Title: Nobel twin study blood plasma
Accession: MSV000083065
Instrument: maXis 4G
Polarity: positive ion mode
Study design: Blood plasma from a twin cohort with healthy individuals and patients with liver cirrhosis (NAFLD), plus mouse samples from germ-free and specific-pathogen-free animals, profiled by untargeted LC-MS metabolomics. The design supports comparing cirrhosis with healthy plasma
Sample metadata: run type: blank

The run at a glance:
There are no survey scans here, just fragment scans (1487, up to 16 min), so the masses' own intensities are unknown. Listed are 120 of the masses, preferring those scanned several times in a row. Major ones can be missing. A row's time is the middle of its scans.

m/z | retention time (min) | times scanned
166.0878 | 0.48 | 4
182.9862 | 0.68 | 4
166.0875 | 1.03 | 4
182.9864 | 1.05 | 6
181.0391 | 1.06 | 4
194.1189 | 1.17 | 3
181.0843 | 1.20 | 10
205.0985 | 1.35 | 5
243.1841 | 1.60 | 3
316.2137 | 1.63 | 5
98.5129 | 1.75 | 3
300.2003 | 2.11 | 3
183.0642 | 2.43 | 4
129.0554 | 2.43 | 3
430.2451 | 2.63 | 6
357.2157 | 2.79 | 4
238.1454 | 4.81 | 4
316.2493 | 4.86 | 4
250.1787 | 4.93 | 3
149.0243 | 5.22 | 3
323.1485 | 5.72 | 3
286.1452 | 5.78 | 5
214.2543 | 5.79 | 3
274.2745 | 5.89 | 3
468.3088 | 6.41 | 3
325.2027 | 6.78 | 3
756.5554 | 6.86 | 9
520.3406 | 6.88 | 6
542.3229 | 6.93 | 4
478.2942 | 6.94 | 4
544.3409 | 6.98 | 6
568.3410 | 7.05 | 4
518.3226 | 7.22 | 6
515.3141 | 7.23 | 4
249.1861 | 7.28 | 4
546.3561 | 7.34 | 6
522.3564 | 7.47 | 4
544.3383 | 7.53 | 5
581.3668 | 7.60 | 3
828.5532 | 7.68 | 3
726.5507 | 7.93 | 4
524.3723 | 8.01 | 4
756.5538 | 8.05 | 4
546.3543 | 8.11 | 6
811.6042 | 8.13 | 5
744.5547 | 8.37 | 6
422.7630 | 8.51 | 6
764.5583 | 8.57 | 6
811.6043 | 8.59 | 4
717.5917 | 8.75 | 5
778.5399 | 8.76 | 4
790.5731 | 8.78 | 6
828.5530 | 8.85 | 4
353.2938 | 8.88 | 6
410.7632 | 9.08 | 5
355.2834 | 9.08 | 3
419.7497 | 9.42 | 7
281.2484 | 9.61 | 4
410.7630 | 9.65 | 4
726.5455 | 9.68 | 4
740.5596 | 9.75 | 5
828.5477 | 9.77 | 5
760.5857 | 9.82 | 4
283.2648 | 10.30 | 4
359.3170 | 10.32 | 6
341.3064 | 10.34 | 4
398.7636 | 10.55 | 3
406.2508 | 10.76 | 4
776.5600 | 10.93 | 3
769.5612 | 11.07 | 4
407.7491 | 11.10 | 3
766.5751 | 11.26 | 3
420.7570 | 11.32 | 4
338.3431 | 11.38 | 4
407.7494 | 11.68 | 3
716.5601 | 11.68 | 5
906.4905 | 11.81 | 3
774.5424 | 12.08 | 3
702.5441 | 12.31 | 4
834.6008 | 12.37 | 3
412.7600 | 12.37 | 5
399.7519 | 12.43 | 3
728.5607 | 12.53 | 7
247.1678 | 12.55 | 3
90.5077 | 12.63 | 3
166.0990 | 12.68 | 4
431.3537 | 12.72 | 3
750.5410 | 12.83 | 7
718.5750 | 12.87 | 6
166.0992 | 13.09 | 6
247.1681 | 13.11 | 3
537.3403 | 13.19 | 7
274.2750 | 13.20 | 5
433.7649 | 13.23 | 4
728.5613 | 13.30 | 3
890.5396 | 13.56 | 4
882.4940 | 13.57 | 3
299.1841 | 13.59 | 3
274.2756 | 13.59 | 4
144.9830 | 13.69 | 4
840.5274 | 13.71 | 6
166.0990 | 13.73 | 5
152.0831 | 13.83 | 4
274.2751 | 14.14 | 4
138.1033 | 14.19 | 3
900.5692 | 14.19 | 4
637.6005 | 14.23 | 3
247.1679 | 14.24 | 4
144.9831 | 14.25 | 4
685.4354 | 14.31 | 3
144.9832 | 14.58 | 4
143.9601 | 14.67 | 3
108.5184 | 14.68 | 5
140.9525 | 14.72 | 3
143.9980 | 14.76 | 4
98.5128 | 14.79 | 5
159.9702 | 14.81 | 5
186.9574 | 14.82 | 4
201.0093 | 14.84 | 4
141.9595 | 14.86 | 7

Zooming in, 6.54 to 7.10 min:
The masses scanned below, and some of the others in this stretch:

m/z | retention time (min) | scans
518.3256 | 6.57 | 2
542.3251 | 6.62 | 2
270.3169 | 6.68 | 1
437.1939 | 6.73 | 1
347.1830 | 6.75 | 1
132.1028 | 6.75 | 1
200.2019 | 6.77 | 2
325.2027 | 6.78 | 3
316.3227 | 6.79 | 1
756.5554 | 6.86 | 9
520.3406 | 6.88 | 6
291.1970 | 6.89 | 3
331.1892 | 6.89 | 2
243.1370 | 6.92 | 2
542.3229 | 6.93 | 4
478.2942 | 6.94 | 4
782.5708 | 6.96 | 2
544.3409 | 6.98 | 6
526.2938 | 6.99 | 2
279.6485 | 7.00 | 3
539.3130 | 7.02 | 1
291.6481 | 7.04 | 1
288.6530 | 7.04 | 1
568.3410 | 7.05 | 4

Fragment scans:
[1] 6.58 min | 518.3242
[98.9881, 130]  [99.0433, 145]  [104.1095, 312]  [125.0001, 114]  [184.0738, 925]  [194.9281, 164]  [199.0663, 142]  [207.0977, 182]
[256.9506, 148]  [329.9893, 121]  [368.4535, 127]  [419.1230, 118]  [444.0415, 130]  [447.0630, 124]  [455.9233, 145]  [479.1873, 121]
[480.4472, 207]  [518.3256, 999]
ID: The ion is C26H49NO7P+. Much of the strong signal is not assigned to this ion.

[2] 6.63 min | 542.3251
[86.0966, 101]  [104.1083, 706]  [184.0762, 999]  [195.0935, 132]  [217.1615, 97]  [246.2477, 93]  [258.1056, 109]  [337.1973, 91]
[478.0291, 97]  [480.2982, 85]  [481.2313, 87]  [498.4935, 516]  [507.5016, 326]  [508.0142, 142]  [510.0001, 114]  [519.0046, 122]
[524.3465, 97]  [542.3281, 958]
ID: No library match. Formula: undetermined. Low-mass fragments fit 86.0966 C5H12N+.

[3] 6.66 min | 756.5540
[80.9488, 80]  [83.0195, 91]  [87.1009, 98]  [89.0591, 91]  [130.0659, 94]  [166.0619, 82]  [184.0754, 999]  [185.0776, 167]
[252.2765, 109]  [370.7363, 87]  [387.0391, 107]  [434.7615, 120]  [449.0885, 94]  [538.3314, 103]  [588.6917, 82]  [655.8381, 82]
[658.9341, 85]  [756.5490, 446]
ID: Probably PC 34:3, C42H78NO8P, as [M+H]+.
Assigned peaks: m/z 756.5490 C42H79NO8P+ (precursor); m/z 184.0754 C12H10NO+; m/z 166.0619 C5H13NO3P+; m/z 130.0659 C9H8N+

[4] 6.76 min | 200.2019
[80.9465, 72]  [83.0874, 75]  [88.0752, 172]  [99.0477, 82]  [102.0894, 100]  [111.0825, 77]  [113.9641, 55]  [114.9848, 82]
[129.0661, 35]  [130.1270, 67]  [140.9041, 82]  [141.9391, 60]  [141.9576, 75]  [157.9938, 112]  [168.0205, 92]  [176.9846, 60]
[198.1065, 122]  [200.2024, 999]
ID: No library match. Formula: undetermined. Low-mass fragments fit 88.0752 C4H10NO+.

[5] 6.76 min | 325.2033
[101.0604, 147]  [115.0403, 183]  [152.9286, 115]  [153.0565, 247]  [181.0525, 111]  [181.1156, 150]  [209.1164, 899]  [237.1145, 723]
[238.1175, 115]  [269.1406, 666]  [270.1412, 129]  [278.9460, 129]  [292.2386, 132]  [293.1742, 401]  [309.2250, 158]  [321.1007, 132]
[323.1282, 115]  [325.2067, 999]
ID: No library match. Formula: undetermined. Precursor loses C4H8 to 269.1406. Low-mass fragments fit 101.0604 C5H9O2+.

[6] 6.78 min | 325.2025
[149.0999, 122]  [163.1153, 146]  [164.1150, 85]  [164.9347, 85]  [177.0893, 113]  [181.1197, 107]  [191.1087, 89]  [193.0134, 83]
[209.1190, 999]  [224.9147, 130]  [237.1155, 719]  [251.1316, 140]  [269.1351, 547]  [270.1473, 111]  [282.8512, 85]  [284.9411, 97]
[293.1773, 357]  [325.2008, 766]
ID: Ion formula probably C18H29O5+. A better scan would help confirm this.

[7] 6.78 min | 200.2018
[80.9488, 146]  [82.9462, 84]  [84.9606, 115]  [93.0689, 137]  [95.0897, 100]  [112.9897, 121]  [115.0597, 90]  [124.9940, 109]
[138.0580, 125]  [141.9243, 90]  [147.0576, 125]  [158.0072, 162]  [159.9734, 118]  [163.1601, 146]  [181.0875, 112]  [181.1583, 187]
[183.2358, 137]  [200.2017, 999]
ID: Ion formula probably C12H26NO+. A better scan would help confirm this. Much of the strong signal is not assigned to this ion.

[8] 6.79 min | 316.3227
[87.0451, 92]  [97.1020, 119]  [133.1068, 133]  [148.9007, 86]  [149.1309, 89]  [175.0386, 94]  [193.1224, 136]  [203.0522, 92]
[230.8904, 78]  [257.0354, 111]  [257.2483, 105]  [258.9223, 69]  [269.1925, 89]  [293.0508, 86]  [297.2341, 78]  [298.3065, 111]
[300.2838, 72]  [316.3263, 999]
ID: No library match. Formula: undetermined. Precursor loses C3H9N to 257.2483. Low-mass fragments fit 97.1020 C7H13+.

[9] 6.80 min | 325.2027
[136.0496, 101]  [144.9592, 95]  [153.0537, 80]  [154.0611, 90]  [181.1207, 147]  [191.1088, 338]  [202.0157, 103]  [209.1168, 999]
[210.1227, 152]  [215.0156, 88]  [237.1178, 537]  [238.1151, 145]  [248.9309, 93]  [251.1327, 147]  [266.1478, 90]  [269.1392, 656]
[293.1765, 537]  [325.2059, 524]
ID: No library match. Formula: undetermined. Precursor loses CH4O to 293.1765, C4H8 to 269.1392.

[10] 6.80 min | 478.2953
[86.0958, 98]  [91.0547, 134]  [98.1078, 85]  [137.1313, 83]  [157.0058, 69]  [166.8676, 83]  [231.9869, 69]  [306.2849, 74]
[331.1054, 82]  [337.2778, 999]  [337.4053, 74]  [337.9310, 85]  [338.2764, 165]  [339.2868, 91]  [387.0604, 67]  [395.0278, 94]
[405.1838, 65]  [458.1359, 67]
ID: Ion formula probably C23H45NO7P+. A better scan would help confirm this. Much of the strong signal is not assigned to this ion.

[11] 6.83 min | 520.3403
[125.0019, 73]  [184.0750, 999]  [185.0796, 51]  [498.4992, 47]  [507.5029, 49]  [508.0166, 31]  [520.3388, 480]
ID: C26H51NO7P+; most likely C26H50NO7P as [M+H]+. No structure assigned. Likely class: Glycerophospholipids. A better scan would help confirm this.
Assigned peaks: m/z 520.3388 C26H51NO7P+ (precursor); m/z 184.0750 C12H10NO+

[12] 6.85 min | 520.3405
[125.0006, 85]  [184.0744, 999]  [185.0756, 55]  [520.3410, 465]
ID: The ion is C26H51NO7P+. A better scan would help confirm this.

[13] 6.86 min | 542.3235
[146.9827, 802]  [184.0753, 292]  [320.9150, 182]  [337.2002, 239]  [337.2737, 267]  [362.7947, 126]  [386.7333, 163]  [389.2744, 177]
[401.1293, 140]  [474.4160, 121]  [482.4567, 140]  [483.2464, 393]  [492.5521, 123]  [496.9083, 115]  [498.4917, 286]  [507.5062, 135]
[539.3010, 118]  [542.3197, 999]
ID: Appears at about the same time as scan 11, and the two masses fit one molecule, C26H50NO7P, as [M+H]+ there and [M+Na]+ here. The ion is then C26H50NNaO7P+.

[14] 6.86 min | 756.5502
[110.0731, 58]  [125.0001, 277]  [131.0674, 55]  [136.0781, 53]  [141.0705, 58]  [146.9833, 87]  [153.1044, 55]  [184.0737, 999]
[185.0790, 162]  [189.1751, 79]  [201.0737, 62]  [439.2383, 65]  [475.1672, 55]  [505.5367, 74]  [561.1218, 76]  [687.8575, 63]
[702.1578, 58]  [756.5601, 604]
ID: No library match. Formula: undetermined. Low-mass fragments fit 141.0705 C11H9+.

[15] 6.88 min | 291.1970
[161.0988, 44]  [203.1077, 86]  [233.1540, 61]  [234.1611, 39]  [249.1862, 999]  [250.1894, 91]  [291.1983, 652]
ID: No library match. Candidate ion formulas, none certain: C18H27O3+ 0.40. Precursor loses C2H2O to 249.1862.

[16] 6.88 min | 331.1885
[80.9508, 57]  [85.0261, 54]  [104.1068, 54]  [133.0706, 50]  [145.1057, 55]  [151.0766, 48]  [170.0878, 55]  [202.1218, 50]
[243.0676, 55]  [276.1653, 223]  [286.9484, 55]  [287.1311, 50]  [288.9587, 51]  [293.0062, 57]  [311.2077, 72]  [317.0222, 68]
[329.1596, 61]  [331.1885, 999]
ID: Ion formula probably C18H28NaO4+. A better scan would help confirm this.

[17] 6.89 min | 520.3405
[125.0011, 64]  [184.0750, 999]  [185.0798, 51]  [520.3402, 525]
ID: Probably LPC 18:2, C26H50NO7P, as [M+H]+.
Assigned peaks: m/z 520.3402 C26H51NO7P+ (precursor); m/z 184.0750 C12H10NO+

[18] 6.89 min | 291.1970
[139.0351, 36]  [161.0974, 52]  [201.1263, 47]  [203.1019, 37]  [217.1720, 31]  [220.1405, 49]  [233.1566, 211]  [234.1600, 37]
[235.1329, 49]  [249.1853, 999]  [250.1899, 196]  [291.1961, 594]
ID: The ion is C18H27O3+. A better scan would help confirm this.
Ranked candidates for C18H26O3 [M+H]+: Octinoxate, CCCCC(CC)COC(=O)C=Cc1ccc(OC)cc1, p=0.10; something else, p=0.90
Assigned peaks: m/z 291.1961 C18H27O3+ (precursor); m/z 249.1853 C16H25O2+ (loss of C2H2O); m/z 235.1329 C14H19O3+ (loss of C4H8); m/z 201.1263 C14H17O+ (loss of C4H10O2)

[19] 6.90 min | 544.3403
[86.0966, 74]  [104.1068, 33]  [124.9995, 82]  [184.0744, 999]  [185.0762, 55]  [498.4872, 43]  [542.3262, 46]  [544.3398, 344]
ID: [M+H]+ of LPC 20:4, C28H50NO7P (rule-based lipid annotation). Double-bond position and branching are not determined.
Assigned peaks: m/z 544.3398 C28H51NO7P+ (precursor); m/z 124.9995 C2H6O4P+; m/z 86.0966 C5H12N+

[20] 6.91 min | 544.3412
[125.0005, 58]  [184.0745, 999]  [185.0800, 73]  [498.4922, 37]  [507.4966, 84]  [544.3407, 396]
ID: The ion is C28H51NO7P+. A better scan would help confirm this.

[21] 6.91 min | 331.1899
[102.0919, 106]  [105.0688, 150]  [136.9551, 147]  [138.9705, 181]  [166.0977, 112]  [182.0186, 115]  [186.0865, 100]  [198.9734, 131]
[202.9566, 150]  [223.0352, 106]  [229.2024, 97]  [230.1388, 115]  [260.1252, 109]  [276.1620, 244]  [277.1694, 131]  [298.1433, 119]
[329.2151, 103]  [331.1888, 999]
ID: Ion formula probably C18H28NaO4+. A better scan would help confirm this. Much of the strong signal is not assigned to this ion.

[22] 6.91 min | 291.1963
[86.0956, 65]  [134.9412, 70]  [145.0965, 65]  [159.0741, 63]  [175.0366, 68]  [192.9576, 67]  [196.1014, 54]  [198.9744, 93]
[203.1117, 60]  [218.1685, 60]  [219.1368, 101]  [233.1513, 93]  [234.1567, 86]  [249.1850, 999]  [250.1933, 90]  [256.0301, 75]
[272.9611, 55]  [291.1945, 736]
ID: The ion is C18H27O3+.
Assigned peaks: m/z 291.1945 C18H27O3+ (precursor); m/z 249.1850 C16H25O2+ (loss of C2H2O); m/z 219.1368 C14H19O2+ (loss of C4H8O)

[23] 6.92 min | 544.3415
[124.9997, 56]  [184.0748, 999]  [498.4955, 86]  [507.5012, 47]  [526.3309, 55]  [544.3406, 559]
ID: A weak lead: LPC 20:4, C28H50NO7P, [M+H]+. A better scan would help confirm this.
Assigned peaks: m/z 544.3406 C28H51NO7P+ (precursor); m/z 526.3309 C28H49NO6P+ (loss of H2O); m/z 184.0748 C12H10NO+; m/z 124.9997 C2H6O4P+

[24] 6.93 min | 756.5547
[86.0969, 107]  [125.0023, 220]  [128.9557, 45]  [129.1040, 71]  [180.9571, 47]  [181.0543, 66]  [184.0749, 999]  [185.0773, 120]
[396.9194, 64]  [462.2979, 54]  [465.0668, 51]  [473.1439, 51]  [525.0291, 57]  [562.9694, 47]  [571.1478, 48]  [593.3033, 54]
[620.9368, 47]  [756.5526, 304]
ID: Probably PC 34:3, C42H78NO8P, as [M+H]+.
Assigned peaks: m/z 756.5526 C42H79NO8P+ (precursor); m/z 462.2979 C23H45NO6P+; m/z 184.0749 C12H10NO+; m/z 86.0969 C5H12N+

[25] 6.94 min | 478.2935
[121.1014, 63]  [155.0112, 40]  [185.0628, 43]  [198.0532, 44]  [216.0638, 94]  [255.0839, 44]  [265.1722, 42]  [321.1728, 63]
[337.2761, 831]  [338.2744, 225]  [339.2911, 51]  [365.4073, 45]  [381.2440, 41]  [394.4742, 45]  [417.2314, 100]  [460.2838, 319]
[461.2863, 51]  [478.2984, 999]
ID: [M+H]+ of LPE 18:2, C23H44NO7P (rule-based lipid annotation). The chain is known only by its carbons and double bonds.
Assigned peaks: m/z 478.2984 C23H45NO7P+ (precursor); m/z 460.2838 C23H43NO6P+ (loss of H2O); m/z 339.2911 C21H39O3+ (loss of C2H6NO4P); m/z 216.0638 C5H15NO6P+; m/z 198.0532 C5H13NO5P+; m/z 155.0112 C3H8O5P+; m/z 121.1014 C9H13+

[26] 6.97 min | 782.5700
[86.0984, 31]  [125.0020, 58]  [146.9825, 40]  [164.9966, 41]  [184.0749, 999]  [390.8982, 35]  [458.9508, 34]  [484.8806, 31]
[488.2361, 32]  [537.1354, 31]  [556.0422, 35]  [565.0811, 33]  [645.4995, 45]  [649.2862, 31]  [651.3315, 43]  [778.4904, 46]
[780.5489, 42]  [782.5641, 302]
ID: C44H81NO8P+; most likely C44H80NO8P as [M+H]+. No structure assigned. Likely class: Glycerophospholipids.
Assigned peaks: m/z 782.5641 C44H81NO8P+ (precursor); m/z 645.4995 C40H70O4P+ (loss of C4H11NO4); m/z 184.0749 C12H10NO+

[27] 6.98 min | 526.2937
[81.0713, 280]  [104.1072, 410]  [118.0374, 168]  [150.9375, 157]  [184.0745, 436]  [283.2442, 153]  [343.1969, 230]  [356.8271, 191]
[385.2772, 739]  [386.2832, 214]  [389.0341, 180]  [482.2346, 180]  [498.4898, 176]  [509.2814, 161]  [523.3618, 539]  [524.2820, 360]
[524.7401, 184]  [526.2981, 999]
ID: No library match. Formula: undetermined. Low-mass fragments fit 104.1072 C5H14NO+.

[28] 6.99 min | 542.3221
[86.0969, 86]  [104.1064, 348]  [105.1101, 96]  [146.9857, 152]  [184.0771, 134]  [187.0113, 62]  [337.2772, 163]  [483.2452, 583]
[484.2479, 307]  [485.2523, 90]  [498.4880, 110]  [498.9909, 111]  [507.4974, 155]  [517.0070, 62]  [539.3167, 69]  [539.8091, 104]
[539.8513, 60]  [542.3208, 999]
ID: Appears at about the same time as scan 17, and together they fit one molecule, C26H50NO7P, as [M+H]+ there and [M+Na]+ here. That would make the ion C26H50NNaO7P+.

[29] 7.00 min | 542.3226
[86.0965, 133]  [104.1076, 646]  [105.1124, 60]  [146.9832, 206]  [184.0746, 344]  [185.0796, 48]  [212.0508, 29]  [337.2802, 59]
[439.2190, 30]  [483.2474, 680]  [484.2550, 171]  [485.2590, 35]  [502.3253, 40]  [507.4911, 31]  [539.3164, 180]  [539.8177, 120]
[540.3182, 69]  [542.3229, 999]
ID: Appears at about the same time as scan 17, and the two masses fit one molecule, C26H50NO7P, as [M+H]+ there and [M+Na]+ here. Probably LPC 18:2, C26H50NO7P, as [M+Na]+.
Assigned peaks: m/z 483.2474 C23H41NaO7P+ (loss of C3H9N); m/z 146.9832 C4H4O4P+; m/z 104.1076 C5H14NO+; m/z 86.0965 C5H12N+

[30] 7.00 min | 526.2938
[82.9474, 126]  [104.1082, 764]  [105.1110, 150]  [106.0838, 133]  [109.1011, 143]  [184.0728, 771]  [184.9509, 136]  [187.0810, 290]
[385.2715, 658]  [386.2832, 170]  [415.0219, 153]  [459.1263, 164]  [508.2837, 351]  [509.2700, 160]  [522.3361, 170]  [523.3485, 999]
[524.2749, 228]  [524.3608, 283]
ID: Ion formula probably C27H45NO7P+.

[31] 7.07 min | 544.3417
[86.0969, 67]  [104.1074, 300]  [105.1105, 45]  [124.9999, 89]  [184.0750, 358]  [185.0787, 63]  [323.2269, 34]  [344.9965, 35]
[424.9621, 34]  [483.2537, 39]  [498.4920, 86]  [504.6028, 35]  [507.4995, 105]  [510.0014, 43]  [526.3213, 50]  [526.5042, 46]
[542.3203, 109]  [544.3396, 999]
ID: Probably LPC 20:4, C28H50NO7P, as [M+H]+.
Assigned peaks: m/z 544.3396 C28H51NO7P+ (precursor); m/z 184.0750 C12H10NO+; m/z 124.9999 C2H6O4P+; m/z 104.1074 C5H14NO+; m/z 86.0969 C5H12N+

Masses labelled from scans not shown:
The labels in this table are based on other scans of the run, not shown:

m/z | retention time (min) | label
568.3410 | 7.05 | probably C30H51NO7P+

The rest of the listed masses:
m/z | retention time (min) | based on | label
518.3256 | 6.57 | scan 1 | probably C26H49NO7P+ (the spectrum may be mixed)
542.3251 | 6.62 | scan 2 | no label
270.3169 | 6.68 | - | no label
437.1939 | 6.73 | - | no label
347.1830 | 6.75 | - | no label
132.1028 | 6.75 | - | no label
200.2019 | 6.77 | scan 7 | tentatively C12H26NO+ (the spectrum may be mixed)
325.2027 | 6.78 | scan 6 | tentatively C18H29O5+
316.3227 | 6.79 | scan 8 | no label
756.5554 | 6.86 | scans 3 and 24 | likely PC 34:3, C42H78NO8P [M+H]+
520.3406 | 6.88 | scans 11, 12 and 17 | likely LPC 18:2, C26H50NO7P [M+H]+
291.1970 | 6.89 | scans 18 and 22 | probably C18H27O3+
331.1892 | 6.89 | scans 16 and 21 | tentatively C18H28NaO4+
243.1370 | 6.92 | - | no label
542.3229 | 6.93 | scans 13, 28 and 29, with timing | probably [M+Na]+ of the molecule that gives 520.3406 (likely LPC 18:2)
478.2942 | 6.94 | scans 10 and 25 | LPE 18:2, C23H44NO7P [M+H]+
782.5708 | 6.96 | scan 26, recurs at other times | probably C44H80NO8P [M+H]+ (perhaps background, or a peak's tail)
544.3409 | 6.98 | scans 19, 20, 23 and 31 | LPC 20:4, C28H50NO7P [M+H]+
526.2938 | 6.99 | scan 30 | tentatively C27H45NO7P+
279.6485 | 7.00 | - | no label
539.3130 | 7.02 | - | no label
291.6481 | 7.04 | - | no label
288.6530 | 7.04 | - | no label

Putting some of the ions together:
- At 6.88 min, 2 masses probably come from one molecule, likely LPC 18:2 (C26H50NO7P): 520.3406 [M+H]+ and 542.3229 [M+Na]+.